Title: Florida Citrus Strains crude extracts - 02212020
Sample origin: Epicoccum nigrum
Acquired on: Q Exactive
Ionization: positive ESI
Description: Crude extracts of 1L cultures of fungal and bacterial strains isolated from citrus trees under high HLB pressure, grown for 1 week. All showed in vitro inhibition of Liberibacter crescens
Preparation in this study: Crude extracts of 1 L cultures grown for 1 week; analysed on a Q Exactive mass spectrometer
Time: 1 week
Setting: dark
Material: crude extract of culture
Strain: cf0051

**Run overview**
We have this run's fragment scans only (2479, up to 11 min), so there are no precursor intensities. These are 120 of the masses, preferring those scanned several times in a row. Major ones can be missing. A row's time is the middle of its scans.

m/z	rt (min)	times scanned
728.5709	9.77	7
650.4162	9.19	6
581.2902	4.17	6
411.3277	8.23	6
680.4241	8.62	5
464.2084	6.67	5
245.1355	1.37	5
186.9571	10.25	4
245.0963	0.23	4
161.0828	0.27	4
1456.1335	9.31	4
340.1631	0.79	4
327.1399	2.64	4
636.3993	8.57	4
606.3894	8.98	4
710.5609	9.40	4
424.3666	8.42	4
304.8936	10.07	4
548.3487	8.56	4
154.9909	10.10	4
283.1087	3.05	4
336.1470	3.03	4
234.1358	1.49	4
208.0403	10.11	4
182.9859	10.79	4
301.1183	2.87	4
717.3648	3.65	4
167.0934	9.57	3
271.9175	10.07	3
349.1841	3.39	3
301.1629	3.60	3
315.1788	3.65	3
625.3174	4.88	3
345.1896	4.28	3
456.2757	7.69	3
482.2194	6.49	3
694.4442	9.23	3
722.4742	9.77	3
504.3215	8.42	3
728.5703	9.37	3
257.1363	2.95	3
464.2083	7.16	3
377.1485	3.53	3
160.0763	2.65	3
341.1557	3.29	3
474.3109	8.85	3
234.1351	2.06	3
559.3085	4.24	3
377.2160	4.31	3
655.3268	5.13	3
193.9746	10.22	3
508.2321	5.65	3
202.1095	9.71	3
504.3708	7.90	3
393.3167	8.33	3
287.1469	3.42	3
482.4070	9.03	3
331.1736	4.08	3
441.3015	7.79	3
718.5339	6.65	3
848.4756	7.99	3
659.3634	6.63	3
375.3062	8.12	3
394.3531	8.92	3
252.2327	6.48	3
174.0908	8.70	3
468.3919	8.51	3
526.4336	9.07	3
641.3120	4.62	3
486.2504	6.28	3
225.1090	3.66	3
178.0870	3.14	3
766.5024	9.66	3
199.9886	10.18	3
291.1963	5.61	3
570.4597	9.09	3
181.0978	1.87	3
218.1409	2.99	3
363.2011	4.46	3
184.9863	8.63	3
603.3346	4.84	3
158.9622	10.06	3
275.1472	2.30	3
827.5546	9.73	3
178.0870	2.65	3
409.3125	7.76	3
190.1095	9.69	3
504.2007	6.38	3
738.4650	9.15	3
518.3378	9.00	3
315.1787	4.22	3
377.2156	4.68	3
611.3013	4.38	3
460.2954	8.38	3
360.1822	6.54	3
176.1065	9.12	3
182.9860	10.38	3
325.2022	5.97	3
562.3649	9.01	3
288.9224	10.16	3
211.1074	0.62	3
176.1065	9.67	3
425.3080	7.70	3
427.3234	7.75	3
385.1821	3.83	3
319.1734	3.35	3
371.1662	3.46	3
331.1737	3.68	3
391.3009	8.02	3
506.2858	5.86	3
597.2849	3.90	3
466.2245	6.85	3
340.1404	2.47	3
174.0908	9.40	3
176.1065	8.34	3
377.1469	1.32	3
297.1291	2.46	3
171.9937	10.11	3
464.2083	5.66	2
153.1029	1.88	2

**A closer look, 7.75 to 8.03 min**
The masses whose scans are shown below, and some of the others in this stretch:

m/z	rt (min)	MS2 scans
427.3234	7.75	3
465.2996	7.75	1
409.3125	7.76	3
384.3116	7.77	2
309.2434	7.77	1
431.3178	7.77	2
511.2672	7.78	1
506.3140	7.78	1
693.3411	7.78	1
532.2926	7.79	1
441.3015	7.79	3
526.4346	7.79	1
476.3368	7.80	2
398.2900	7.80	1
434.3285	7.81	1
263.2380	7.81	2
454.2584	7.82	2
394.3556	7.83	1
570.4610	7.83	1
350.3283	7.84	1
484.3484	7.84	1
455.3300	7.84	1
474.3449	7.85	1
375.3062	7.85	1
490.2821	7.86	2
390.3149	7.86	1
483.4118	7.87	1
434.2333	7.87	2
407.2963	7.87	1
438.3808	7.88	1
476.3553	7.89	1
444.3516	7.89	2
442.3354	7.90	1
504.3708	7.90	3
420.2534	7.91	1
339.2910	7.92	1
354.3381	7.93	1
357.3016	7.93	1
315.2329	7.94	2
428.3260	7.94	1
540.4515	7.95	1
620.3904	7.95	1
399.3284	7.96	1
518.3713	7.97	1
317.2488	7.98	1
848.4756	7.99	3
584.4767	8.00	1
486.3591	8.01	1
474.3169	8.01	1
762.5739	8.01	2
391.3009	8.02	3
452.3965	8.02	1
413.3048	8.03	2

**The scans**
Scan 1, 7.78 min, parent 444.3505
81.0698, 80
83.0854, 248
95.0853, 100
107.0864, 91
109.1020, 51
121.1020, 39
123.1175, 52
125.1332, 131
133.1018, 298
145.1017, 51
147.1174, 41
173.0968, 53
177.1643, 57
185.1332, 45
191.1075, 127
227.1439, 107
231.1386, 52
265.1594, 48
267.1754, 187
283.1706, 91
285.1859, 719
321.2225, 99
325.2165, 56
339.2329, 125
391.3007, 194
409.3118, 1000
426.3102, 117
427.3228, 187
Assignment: C28H46NO3+; most likely C28H42O3 as [M+NH4]+. No structure assigned. Confidence 0.99.
Peaks: 427.3228 C28H43O3+ (loss of NH3) | 409.3118 C28H41O2+ (loss of H2O + NH3) | 391.3007 C28H39O+ (loss of 2 H2O + NH3) | 285.1859 C19H25O2+ (loss of C9H21NO) | 231.1386 C15H19O2+ | 227.1439 C16H19O+ | 191.1075 C12H15O2+ | 185.1332 C14H17+ | 177.1643 C13H21+ | 173.0968 C12H13O+ | 147.1174 C11H15+ | 145.1017 C11H13+ | 133.1018 C10H13+ | 125.1332 C9H17+ | 123.1175 C9H15+ | 109.1020 C8H13+ | 107.0864 C8H11+ | 95.0853 C7H11+ | 83.0854 C6H11+ | 81.0698 C6H9+

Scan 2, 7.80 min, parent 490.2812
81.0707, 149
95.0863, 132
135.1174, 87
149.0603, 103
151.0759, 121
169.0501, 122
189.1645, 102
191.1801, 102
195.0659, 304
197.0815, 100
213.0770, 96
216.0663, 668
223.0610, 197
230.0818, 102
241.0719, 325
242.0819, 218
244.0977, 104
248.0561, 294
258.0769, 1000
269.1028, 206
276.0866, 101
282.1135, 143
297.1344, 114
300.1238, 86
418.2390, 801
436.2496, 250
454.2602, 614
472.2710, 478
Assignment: Composition C27H40NO7+; not identified further. Confidence 0.99.
Peaks: 472.2710 C27H38NO6+ (loss of H2O) | 454.2602 C27H36NO5+ (loss of 2 H2O) | 436.2496 C27H34NO4+ (loss of 3 H2O) | 418.2390 C27H32NO3+ | 300.1238 C17H18NO4+ (loss of C10H22O3) | 297.1344 C15H21O6+ (loss of C12H19NO) | 269.1028 C13H17O6+ | 258.0769 C14H12NO4+ | 248.0561 C12H10NO5+ | 244.0977 C14H14NO3+ | 242.0819 C14H12NO3+ | 241.0719 C11H13O6+ | 230.0818 C13H12NO3+ | 223.0610 C11H11O5+ | 216.0663 C12H10NO3+ | 213.0770 C10H13O5+ | 197.0815 C10H13O4+ | 195.0659 C10H11O4+ | 191.1801 C14H23+ | 189.1645 C14H21+ | 169.0501 C8H9O4+ | 151.0759 C9H11O2+ | 149.0603 C9H9O2+ | 135.1174 C10H15+ | 95.0863 C7H11+ | 81.0707 C6H9+

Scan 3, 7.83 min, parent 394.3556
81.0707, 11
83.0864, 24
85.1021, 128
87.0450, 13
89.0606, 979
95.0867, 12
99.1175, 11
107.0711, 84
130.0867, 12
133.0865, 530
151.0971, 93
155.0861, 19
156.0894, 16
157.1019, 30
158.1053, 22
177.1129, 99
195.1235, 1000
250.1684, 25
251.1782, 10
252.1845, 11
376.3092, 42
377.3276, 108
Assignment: C21H48NO5+; most likely C21H44O5 as [M+NH4]+. No structure assigned. Confidence 0.97. Likely class: Organooxygen compounds.
Candidates for C21H44O5 [M+NH4]+, with the chance of each: 2-[2-[2-(2-tridecoxyethoxy)ethoxy]ethoxy]ethanol, CCCCCCCCCCCCCOCCOCCOCCOCCO, p=0.13 | 2-[2-[2-(2-tridecan-7-yloxyethoxy)ethoxy]ethoxy]ethanol, CCCCCCC(CCCCCC)OCCOCCOCCOCCO, p=0.06 | CCCCCCCCCCCC(C)OCCOCCOCCOCCO (in silico), p=0.04 | other, p=0.77
Peaks: 377.3276 C21H45O5+ (loss of NH3) | 195.1235 C8H19O5+ (loss of C13H29N) | 151.0971 C6H15O4+ | 107.0711 C4H11O3+ | 85.1021 C6H13+

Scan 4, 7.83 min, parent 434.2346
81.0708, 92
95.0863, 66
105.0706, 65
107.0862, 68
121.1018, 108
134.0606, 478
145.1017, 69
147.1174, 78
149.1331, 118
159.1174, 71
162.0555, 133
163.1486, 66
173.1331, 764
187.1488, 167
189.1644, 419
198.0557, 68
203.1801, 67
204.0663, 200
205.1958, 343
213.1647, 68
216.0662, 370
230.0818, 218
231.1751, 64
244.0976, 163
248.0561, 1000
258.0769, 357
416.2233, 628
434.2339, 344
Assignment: C27H32NO4+; most likely C27H31NO4 as [M+H]+. No structure assigned. Confidence 0.97.
Candidates for C27H31NO4 [M+H]+, with the chance of each: Ilicicolin H, CC=CC1C(C(=O)c2c(O)ncc(-c3ccc(O)cc3)c2O)C=C(C)C2CCC(C)CC21, p=0.48 | other, p=0.52
Peaks: 434.2339 C27H32NO4+ precursor | 416.2233 C27H30NO3+ (loss of H2O) | 258.0769 C14H12NO4+ (loss of C13H20) | 244.0976 C14H14NO3+ (loss of C13H18O) | 231.1751 C16H23O+ | 230.0818 C13H12NO3+ | 216.0662 C12H10NO3+ | 213.1647 C16H21+ | 205.1958 C15H25+ | 204.0663 C11H10NO3+ | 203.1801 C15H23+ | 198.0557 C12H8NO2+ | 189.1644 C14H21+ | 187.1488 C14H19+ | 173.1331 C13H17+ | 163.1486 C12H19+ | 162.0555 C9H8NO2+ | 159.1174 C12H15+ | 149.1331 C11H17+ | 147.1174 C11H15+ | 145.1017 C11H13+ | 134.0606 C8H8NO+ | 121.1018 C9H13+ | 107.0862 C8H11+ | 105.0706 C8H9+ | 95.0863 C7H11+ | 81.0708 C6H9+

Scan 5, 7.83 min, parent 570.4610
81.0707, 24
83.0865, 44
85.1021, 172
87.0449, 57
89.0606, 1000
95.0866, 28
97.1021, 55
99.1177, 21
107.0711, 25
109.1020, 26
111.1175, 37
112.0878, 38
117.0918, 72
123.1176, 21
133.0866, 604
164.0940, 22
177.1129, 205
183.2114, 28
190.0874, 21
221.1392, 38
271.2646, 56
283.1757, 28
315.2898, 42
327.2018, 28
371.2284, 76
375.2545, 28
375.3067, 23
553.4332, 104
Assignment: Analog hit: Polidocanol | CCCCCCCCCCCCOCCOCCOCCOCCOCCOCCOCCOCCOCCO | [M+NH4]+ | delta -30.0106 | -CH2O. So [M+NH4]+ of C29H60O9. The link is tentative.
Peaks: 553.4332 C29H61O9+ (loss of NH3) | 371.2284 C16H35O9+ (loss of C13H29N) | 283.1757 C12H27O7+ | 271.2646 C17H35O2+ | 221.1392 C10H21O5+ | 183.2114 C13H27+ | 177.1129 C8H17O4+ | 133.0866 C6H13O3+ | 117.0918 C6H13O2+ | 111.1175 C8H15+ | 107.0711 C4H11O3+ | 99.1177 C7H15+ | 97.1021 C7H13+ | 89.0606 C4H9O2+ | 87.0449 C4H7O2+ | 85.1021 C6H13+ | 83.0865 C6H11+

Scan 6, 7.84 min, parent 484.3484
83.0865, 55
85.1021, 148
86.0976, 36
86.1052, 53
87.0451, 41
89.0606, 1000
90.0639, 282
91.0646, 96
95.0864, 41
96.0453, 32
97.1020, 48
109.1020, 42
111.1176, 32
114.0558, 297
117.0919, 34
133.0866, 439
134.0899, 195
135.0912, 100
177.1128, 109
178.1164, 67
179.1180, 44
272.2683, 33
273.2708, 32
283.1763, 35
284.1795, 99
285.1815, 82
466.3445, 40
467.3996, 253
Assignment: Low-mass fragments fit 133.0866 C6H13O3+, 114.0558 C5H8NO2+, 89.0606 C4H9O2+, 85.1021 C6H13+, 83.0865 C6H11+. Tentative formulas, best first: C23H50NO9+ 0.09. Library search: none.

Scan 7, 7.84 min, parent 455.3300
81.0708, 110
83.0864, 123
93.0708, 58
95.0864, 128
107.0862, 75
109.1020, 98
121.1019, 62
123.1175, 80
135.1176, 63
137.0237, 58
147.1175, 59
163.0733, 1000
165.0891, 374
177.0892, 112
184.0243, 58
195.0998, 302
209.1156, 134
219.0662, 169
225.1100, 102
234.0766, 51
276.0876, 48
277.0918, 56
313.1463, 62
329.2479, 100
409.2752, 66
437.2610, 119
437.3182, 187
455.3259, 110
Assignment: Low-mass fragments fit 147.1175 C11H15+, 135.1176 C10H15+, 123.1175 C9H15+, 121.1019 C9H13+, 109.1020 C8H13+, 107.0862 C8H11+, 95.0864 C7H11+, 93.0708 C7H9+, 83.0864 C6H11+, 81.0708 C6H9+. No confident formula. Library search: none.

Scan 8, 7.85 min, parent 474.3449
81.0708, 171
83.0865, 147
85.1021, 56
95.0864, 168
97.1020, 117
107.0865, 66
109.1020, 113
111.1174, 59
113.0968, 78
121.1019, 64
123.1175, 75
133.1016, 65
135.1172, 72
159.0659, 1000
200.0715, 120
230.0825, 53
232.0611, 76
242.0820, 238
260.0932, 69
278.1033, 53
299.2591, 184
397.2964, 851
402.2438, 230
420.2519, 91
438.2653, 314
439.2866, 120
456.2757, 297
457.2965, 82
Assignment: Low-mass fragments fit 135.1172 C10H15+, 133.1016 C10H13+, 123.1175 C9H15+, 121.1019 C9H13+, 113.0968 C7H13O+, 111.1174 C8H15+, 109.1020 C8H13+, 107.0865 C8H11+, 97.1020 C7H13+, 95.0864 C7H11+, 85.1021 C6H13+, 83.0865 C6H11+, 81.0708 C6H9+. No confident formula. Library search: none.

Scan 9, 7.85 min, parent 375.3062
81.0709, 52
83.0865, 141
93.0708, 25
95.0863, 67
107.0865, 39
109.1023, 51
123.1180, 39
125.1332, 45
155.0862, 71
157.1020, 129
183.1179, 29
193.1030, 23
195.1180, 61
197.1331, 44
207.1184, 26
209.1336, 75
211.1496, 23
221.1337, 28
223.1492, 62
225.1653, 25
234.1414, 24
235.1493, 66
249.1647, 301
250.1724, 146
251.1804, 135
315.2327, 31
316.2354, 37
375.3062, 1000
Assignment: Ion formula probably C28H39+. This scan alone may not settle the call. Confidence 0.82.
Peaks: 375.3062 C28H39+ precursor | 251.1804 C19H23+ (loss of C9H16) | 250.1724 C19H22+• | 249.1647 C19H21+ (loss of C9H18) | 235.1493 C18H19+ (loss of C10H20) | 225.1653 C17H21+ (loss of C11H18) | 223.1492 C17H19+ (loss of C11H20) | 221.1337 C17H17+ (loss of C11H22) | 211.1496 C16H19+ (loss of C12H20) | 209.1336 C16H17+ (loss of C12H22) | 207.1184 C16H15+ (loss of C12H24) | 197.1331 C15H17+ (loss of C13H22) | 195.1180 C15H15+ (loss of C13H24) | 193.1030 C15H13+ (loss of C13H26) | 183.1179 C14H15+ (loss of C14H24) | 157.1020 C12H13+ | 155.0862 C12H11+ | 125.1332 C9H17+ | 123.1180 C9H15+ | 109.1023 C8H13+ | 107.0865 C8H11+ | 95.0863 C7H11+ | 93.0708 C7H9+ | 83.0865 C6H11+ | 81.0709 C6H9+

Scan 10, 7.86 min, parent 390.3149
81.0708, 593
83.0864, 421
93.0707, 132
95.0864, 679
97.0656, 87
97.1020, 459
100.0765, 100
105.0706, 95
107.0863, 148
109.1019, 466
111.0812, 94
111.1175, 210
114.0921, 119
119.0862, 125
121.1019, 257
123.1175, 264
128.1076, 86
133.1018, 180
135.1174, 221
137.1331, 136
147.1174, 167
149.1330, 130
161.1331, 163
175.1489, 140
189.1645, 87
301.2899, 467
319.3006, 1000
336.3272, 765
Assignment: Low-mass fragments fit 161.1331 C12H17+, 149.1330 C11H17+, 147.1174 C11H15+, 137.1331 C10H17+, 135.1174 C10H15+, 133.1018 C10H13+, 128.1076 C7H14NO+, 123.1175 C9H15+, 121.1019 C9H13+, 119.0862 C9H11+, 114.0921 C6H12NO+, 111.1175 C8H15+, 111.0812 C7H11O+, 109.1019 C8H13+, 107.0863 C8H11+, 105.0706 C8H9+, 100.0765 C5H10NO+, 97.1020 C7H13+, 97.0656 C6H9O+, 95.0864 C7H11+, 93.0707 C7H9+, 83.0864 C6H11+, 81.0708 C6H9+. No confident formula. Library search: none.

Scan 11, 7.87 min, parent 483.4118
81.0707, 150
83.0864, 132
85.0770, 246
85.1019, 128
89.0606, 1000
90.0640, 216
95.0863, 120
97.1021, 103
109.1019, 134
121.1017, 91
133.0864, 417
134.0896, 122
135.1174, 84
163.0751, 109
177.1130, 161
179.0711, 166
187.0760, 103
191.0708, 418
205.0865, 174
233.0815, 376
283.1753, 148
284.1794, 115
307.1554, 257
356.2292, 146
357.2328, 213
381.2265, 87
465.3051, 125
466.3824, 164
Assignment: Low-mass fragments fit 135.1174 C10H15+, 133.0864 C6H13O3+, 121.1017 C9H13+, 109.1019 C8H13+, 97.1021 C7H13+, 95.0863 C7H11+, 89.0606 C4H9O2+, 85.1019 C6H13+, 85.0770 C4H9N2+, 83.0864 C6H11+, 81.0707 C6H9+. No confident formula. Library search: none.

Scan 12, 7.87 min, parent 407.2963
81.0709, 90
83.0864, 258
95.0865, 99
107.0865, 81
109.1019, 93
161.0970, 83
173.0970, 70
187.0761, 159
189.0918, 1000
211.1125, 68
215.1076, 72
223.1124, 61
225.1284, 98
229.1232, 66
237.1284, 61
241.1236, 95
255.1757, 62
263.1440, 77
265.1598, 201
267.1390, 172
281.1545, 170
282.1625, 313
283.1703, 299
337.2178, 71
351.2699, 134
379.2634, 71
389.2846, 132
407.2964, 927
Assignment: Composition C28H39O2+; not identified further. Confidence 0.94.
Peaks: 407.2964 C28H39O2+ precursor | 389.2846 C28H37O+ (loss of H2O) | 351.2699 C25H35O+ (loss of C3H4O) | 337.2178 C23H29O2+ (loss of C5H10) | 283.1703 C19H23O2+ (loss of C9H16) | 282.1625 C19H22O2+• | 281.1545 C19H21O2+ (loss of C9H18) | 267.1390 C18H19O2+ (loss of C10H20) | 265.1598 C19H21O+ (loss of C9H18O) | 263.1440 C19H19O+ (loss of C9H20O) | 255.1757 C18H23O+ (loss of C10H16O) | 241.1236 C16H17O2+ (loss of C12H22) | 237.1284 C17H17O+ (loss of C11H22O) | 229.1232 C15H17O2+ (loss of C13H22) | 225.1284 C16H17O+ (loss of C12H22O) | 223.1124 C16H15O+ (loss of C12H24O) | 215.1076 C14H15O2+ (loss of C14H24) | 211.1125 C15H15O+ (loss of C13H24O) | 189.0918 C12H13O2+ | 187.0761 C12H11O2+ | 173.0970 C12H13O+ | 161.0970 C11H13O+ | 109.1019 C8H13+ | 107.0865 C8H11+ | 95.0865 C7H11+ | 83.0864 C6H11+ | 81.0709 C6H9+

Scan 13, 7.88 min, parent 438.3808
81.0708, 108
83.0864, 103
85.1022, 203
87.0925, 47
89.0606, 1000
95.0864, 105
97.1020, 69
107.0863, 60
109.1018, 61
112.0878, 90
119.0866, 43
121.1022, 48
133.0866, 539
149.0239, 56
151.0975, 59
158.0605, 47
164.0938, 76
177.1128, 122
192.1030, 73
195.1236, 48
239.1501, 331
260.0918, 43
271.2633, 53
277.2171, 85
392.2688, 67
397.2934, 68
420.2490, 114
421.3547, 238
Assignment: C23H52NO6+; most likely C23H48O6 as [M+NH4]+. No structure assigned. Confidence 0.81. Likely class: Organooxygen compounds.
Candidates for C23H48O6 [M+NH4]+, with the chance of each: 2-[2-[2-[2-(2-tridecoxyethoxy)ethoxy]ethoxy]ethoxy]ethanol, CCCCCCCCCCCCCOCCOCCOCCOCCOCCO, p=0.37 | other, p=0.63
Peaks: 421.3547 C23H49O6+ (loss of NH3) | 239.1501 C10H23O6+ (loss of C13H29N) | 195.1236 C8H19O5+ | 151.0975 C6H15O4+ | 121.1022 C9H13+ | 119.0866 C9H11+ | 109.1018 C8H13+ | 107.0863 C8H11+ | 97.1020 C7H13+ | 95.0864 C7H11+ | 85.1022 C6H13+ | 83.0864 C6H11+ | 81.0708 C6H9+

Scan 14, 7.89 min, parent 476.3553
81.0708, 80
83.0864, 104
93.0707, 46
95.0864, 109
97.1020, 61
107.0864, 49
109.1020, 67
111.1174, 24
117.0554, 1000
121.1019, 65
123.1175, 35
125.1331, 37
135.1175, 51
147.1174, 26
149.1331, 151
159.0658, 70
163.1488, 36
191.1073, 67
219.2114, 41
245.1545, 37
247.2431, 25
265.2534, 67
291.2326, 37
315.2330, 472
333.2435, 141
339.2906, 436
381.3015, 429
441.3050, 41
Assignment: Low-mass fragments fit 149.1331 C11H17+, 135.1175 C10H15+, 121.1019 C9H13+, 117.0554 C5H9O3+, 109.1020 C8H13+, 97.1020 C7H13+, 95.0864 C7H11+, 83.0864 C6H11+, 81.0708 C6H9+. No confident formula. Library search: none.

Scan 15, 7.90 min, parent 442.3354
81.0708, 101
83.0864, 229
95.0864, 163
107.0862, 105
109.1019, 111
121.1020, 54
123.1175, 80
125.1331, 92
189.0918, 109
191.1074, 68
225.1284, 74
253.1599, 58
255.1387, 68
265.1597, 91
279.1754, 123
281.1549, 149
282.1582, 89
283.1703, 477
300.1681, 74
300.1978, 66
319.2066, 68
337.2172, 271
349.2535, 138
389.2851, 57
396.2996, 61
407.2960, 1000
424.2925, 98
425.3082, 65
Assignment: Low-mass fragments fit 125.1331 C9H17+, 123.1175 C9H15+, 121.1020 C9H13+, 109.1019 C8H13+, 107.0862 C8H11+, 95.0864 C7H11+, 83.0864 C6H11+, 81.0708 C6H9+. No confident formula. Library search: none.

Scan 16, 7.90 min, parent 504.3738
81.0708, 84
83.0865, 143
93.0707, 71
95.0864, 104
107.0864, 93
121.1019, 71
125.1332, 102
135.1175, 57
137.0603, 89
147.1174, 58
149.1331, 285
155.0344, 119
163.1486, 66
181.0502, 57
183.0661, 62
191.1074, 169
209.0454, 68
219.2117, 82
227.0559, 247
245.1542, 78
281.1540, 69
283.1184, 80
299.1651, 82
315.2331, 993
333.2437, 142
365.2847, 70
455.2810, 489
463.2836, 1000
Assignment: Low-mass fragments fit 163.1486 C12H19+, 149.1331 C11H17+, 147.1174 C11H15+, 135.1175 C10H15+, 125.1332 C9H17+, 121.1019 C9H13+, 107.0864 C8H11+, 95.0864 C7H11+, 93.0707 C7H9+, 83.0865 C6H11+, 81.0708 C6H9+. No confident formula. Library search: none.

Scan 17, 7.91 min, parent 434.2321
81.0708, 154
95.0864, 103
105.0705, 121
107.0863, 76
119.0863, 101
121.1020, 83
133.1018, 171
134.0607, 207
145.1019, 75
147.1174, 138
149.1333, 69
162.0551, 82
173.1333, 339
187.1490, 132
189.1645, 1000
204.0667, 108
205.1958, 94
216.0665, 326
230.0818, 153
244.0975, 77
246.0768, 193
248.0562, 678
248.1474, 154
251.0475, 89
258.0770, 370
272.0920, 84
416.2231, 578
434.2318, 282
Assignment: C27H32NO4+; most likely C27H31NO4 as [M+H]+. No structure assigned. Confidence 0.95.
Candidates for C27H31NO4 [M+H]+, with the chance of each: Ilicicolin H, CC=CC1C(C(=O)c2c(O)ncc(-c3ccc(O)cc3)c2O)C=C(C)C2CCC(C)CC21, p=0.48 | other, p=0.52
Peaks: 434.2318 C27H32NO4+ precursor | 416.2231 C27H30NO3+ (loss of H2O) | 258.0770 C14H12NO4+ (loss of C13H20) | 246.0768 C13H12NO4+ (loss of C14H20) | 244.0975 C14H14NO3+ (loss of C13H18O) | 230.0818 C13H12NO3+ | 216.0665 C12H10NO3+ | 205.1958 C15H25+ | 204.0667 C11H10NO3+ | 189.1645 C14H21+ | 187.1490 C14H19+ | 173.1333 C13H17+ | 162.0551 C9H8NO2+ | 149.1333 C11H17+ | 147.1174 C11H15+ | 145.1019 C11H13+ | 134.0607 C8H8NO+ | 133.1018 C10H13+ | 121.1020 C9H13+ | 119.0863 C9H11+ | 107.0863 C8H11+ | 105.0705 C8H9+ | 95.0864 C7H11+ | 81.0708 C6H9+

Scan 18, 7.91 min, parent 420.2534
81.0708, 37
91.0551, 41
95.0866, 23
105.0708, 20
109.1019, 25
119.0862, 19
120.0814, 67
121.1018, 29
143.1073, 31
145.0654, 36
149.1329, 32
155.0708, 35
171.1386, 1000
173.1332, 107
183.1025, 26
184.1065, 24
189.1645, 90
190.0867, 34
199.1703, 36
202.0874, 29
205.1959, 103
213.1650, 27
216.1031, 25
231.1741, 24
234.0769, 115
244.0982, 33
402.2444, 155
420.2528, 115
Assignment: Neutral losses: H2O to 402.2444. Tentative formulas, best first: C27H34NO3+ 0.69. Under C27H34NO3+: fragment formulas: 402.2444 C27H32NO2+, 205.1959 C15H25+, 189.1645 C14H21+, 173.1332 C13H17+, 171.1386 C10H19O2+, 120.0814 C8H10N+, 91.0551 C7H7+. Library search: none.

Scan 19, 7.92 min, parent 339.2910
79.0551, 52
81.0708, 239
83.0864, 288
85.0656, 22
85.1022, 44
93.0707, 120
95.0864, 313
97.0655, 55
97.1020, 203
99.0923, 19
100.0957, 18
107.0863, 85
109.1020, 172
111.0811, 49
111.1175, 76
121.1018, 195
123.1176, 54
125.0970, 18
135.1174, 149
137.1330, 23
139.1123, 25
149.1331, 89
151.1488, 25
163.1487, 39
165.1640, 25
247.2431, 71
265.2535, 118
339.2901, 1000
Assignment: Composition C21H39O3+; not identified further. Confidence 1.00. Likely class: Glycerolipids. May be an in-source fragment.
Peaks: 339.2901 C21H39O3+ precursor | 265.2535 C18H33O+ (loss of C3H6O2) | 247.2431 C18H31+ (loss of C3H8O3) | 165.1640 C12H21+ (loss of C9H18O3) | 163.1487 C12H19+ (loss of C9H20O3) | 151.1488 C11H19+ (loss of C10H20O3) | 149.1331 C11H17+ (loss of C10H22O3) | 139.1123 C9H15O+ | 137.1330 C10H17+ | 135.1174 C10H15+ | 125.0970 C8H13O+ | 123.1176 C9H15+ | 121.1018 C9H13+ | 111.1175 C8H15+ | 111.0811 C7H11O+ | 109.1020 C8H13+ | 107.0863 C8H11+ | 97.1020 C7H13+ | 97.0655 C6H9O+ | 95.0864 C7H11+ | 93.0707 C7H9+ | 85.1022 C6H13+ | 85.0656 C5H9O+ | 83.0864 C6H11+ | 81.0708 C6H9+ | 79.0551 C6H7+

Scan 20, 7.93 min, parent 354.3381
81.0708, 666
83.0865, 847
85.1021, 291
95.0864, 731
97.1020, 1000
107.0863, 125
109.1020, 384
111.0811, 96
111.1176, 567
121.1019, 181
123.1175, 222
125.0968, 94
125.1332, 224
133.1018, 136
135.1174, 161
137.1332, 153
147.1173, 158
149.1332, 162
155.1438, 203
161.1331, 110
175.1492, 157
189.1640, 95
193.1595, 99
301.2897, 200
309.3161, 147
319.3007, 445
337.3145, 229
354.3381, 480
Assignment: Level 3: related to the [M+H]+ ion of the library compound, NCCCCCCCCCCCCCCCC(=O)C1CCCCC1, with +O (+15.9949 Da). Formula C22H43NO2, [M+H]+. Treat the relationship as a lead only.
Peaks: 354.3381 C22H44NO2+ precursor | 319.3007 C22H39O+ (loss of H2O + NH3) | 149.1332 C11H17+ | 135.1174 C10H15+ | 125.1332 C9H17+ | 125.0968 C8H13O+ | 123.1175 C9H15+ | 121.1019 C9H13+ | 111.1176 C8H15+ | 111.0811 C7H11O+ | 109.1020 C8H13+ | 107.0863 C8H11+ | 97.1020 C7H13+ | 95.0864 C7H11+ | 85.1021 C6H13+ | 83.0865 C6H11+ | 81.0708 C6H9+

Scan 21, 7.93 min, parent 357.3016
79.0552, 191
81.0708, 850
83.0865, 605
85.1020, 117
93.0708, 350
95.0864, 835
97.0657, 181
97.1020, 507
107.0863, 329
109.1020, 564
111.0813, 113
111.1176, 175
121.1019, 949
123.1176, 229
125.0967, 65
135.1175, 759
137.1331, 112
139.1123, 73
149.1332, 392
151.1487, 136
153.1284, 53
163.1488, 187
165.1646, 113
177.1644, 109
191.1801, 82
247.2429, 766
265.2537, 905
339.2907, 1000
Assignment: C21H40O4, seen as [M+H]+: MG 18:1. Double-bond position and branching are not determined. Belongs to monoacylglycerol.
Peaks: 339.2907 C21H39O3+ (loss of H2O) | 265.2537 C18H33O+ (loss of C3H8O3) | 247.2429 C18H31+ | 191.1801 C14H23+ | 177.1644 C13H21+ | 165.1646 C12H21+ (loss of C9H20O4) | 163.1488 C12H19+ | 153.1284 C10H17O+ | 151.1487 C11H19+ | 149.1332 C11H17+ | 139.1123 C9H15O+ | 137.1331 C10H17+ | 135.1175 C10H15+ | 125.0967 C8H13O+ | 123.1176 C9H15+ | 121.1019 C9H13+ | 111.1176 C8H15+ | 111.0813 C7H11O+ | 109.1020 C8H13+ | 107.0863 C8H11+ | 97.1020 C7H13+ | 97.0657 C6H9O+ | 95.0864 C7H11+ | 93.0708 C7H9+ | 85.1020 C6H13+ | 83.0865 C6H11+ | 81.0708 C6H9+

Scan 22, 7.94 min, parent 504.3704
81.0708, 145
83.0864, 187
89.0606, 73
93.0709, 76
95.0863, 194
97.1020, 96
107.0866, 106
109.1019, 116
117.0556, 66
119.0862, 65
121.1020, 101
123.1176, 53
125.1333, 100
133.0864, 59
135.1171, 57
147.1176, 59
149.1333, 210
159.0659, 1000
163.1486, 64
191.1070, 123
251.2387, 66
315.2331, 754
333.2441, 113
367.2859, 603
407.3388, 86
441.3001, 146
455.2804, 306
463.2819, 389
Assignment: Ion formula probably C30H50NO5+. Confidence 0.90.
Candidates for C30H46O5 [M+NH4]+, with the chance of each: actinidic acid, C=C1CCC2(C(=O)O)CCC3(C)C(=CCC4C5(C)CC(O)C(O)C(C)(CO)C5CCC43C)C2C1C, p=0.04 | CC1(CO)CCC2(C(=O)O)CCC3(C)C(=CCC4C5(C)CCC(O)C(C)(C=O)C5CCC43C)C2C1, p=0.04 | COC(=O)C(=O)CC(C)C1CCC2(C)C3CCC4C(C)(C)C(OC(C)=O)CCC45CC35CCC12C, p=0.03 | other, p=0.89
Peaks: 367.2859 C22H39O4+ (loss of C8H11NO) | 333.2441 C21H33O3+ (loss of C9H17NO2) | 315.2331 C21H31O2+ (loss of C9H19NO3) | 251.2387 C17H31O+ | 191.1070 C12H15O2+ | 163.1486 C12H19+ | 159.0659 C7H11O4+ | 149.1333 C11H17+ | 147.1176 C11H15+ | 135.1171 C10H15+ | 125.1333 C9H17+ | 123.1176 C9H15+ | 121.1020 C9H13+ | 119.0862 C9H11+ | 117.0556 C5H9O3+ | 109.1019 C8H13+ | 107.0866 C8H11+ | 97.1020 C7H13+ | 95.0863 C7H11+ | 93.0709 C7H9+ | 83.0864 C6H11+ | 81.0708 C6H9+

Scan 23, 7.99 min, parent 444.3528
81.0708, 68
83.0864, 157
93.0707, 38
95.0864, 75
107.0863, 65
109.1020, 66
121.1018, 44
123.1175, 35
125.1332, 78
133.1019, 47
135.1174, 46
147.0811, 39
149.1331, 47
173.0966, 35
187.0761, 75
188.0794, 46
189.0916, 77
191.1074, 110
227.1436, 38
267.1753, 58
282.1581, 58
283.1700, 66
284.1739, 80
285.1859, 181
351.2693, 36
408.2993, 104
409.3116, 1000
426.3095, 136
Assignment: Low-mass fragments fit 125.1332 C9H17+, 109.1020 C8H13+, 107.0863 C8H11+, 95.0864 C7H11+, 83.0864 C6H11+, 81.0708 C6H9+. No confident formula. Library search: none.

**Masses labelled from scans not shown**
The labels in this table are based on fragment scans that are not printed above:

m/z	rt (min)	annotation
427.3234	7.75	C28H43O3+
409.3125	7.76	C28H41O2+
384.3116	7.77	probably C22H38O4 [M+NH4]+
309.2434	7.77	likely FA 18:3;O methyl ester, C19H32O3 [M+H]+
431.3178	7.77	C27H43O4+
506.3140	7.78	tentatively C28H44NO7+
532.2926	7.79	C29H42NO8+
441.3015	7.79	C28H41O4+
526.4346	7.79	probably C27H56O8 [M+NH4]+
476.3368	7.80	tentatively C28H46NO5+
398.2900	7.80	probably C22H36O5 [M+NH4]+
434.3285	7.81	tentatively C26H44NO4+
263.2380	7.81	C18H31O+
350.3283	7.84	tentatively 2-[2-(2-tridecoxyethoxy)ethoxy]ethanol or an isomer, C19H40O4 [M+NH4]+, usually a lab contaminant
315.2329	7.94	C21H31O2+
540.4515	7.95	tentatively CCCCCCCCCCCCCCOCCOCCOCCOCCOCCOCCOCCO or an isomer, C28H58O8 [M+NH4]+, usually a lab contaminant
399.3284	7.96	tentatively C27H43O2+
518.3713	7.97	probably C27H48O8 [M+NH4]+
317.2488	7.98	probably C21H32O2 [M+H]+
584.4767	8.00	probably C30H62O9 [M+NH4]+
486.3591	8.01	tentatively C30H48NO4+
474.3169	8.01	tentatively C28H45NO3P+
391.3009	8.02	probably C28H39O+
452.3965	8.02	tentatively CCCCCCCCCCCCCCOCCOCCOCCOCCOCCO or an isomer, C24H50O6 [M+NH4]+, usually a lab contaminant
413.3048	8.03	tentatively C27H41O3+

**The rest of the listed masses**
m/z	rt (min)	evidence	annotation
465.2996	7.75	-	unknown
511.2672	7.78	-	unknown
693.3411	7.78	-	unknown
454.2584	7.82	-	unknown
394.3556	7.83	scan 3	probably C21H44O5 [M+NH4]+
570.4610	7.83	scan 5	probably C29H60O9 [M+NH4]+
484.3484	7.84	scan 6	unknown
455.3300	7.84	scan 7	unknown
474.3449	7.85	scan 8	unknown
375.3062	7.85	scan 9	tentatively C28H39+
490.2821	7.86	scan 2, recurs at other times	C27H40NO7+ (perhaps background, or a peak's tail)
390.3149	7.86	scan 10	unknown
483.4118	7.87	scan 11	unknown
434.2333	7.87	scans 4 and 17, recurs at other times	probably C27H31NO4 [M+H]+ (perhaps background, or a peak's tail)
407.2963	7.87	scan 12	C28H39O2+
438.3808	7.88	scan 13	probably C23H48O6 [M+NH4]+
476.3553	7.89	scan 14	unknown
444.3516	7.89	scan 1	probably C28H42O3 [M+NH4]+
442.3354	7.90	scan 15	unknown
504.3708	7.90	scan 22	tentatively C30H50NO5+
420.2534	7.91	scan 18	unknown
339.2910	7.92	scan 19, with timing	probably [M+H-H2O]+ of the molecule that gives 357.3016 (putatively MG 18:1)
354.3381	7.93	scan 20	probably C22H43NO2 [M+H]+
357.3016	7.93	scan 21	putatively MG 18:1, C21H40O4 [M+H]+
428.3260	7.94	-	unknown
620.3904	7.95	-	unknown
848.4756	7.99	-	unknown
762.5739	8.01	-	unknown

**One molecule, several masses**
- At 7.93 min, 2 masses probably come from one molecule, putatively MG 18:1 (C21H40O4): 357.3016 [M+H]+ and 339.2910 [M+H-H2O]+.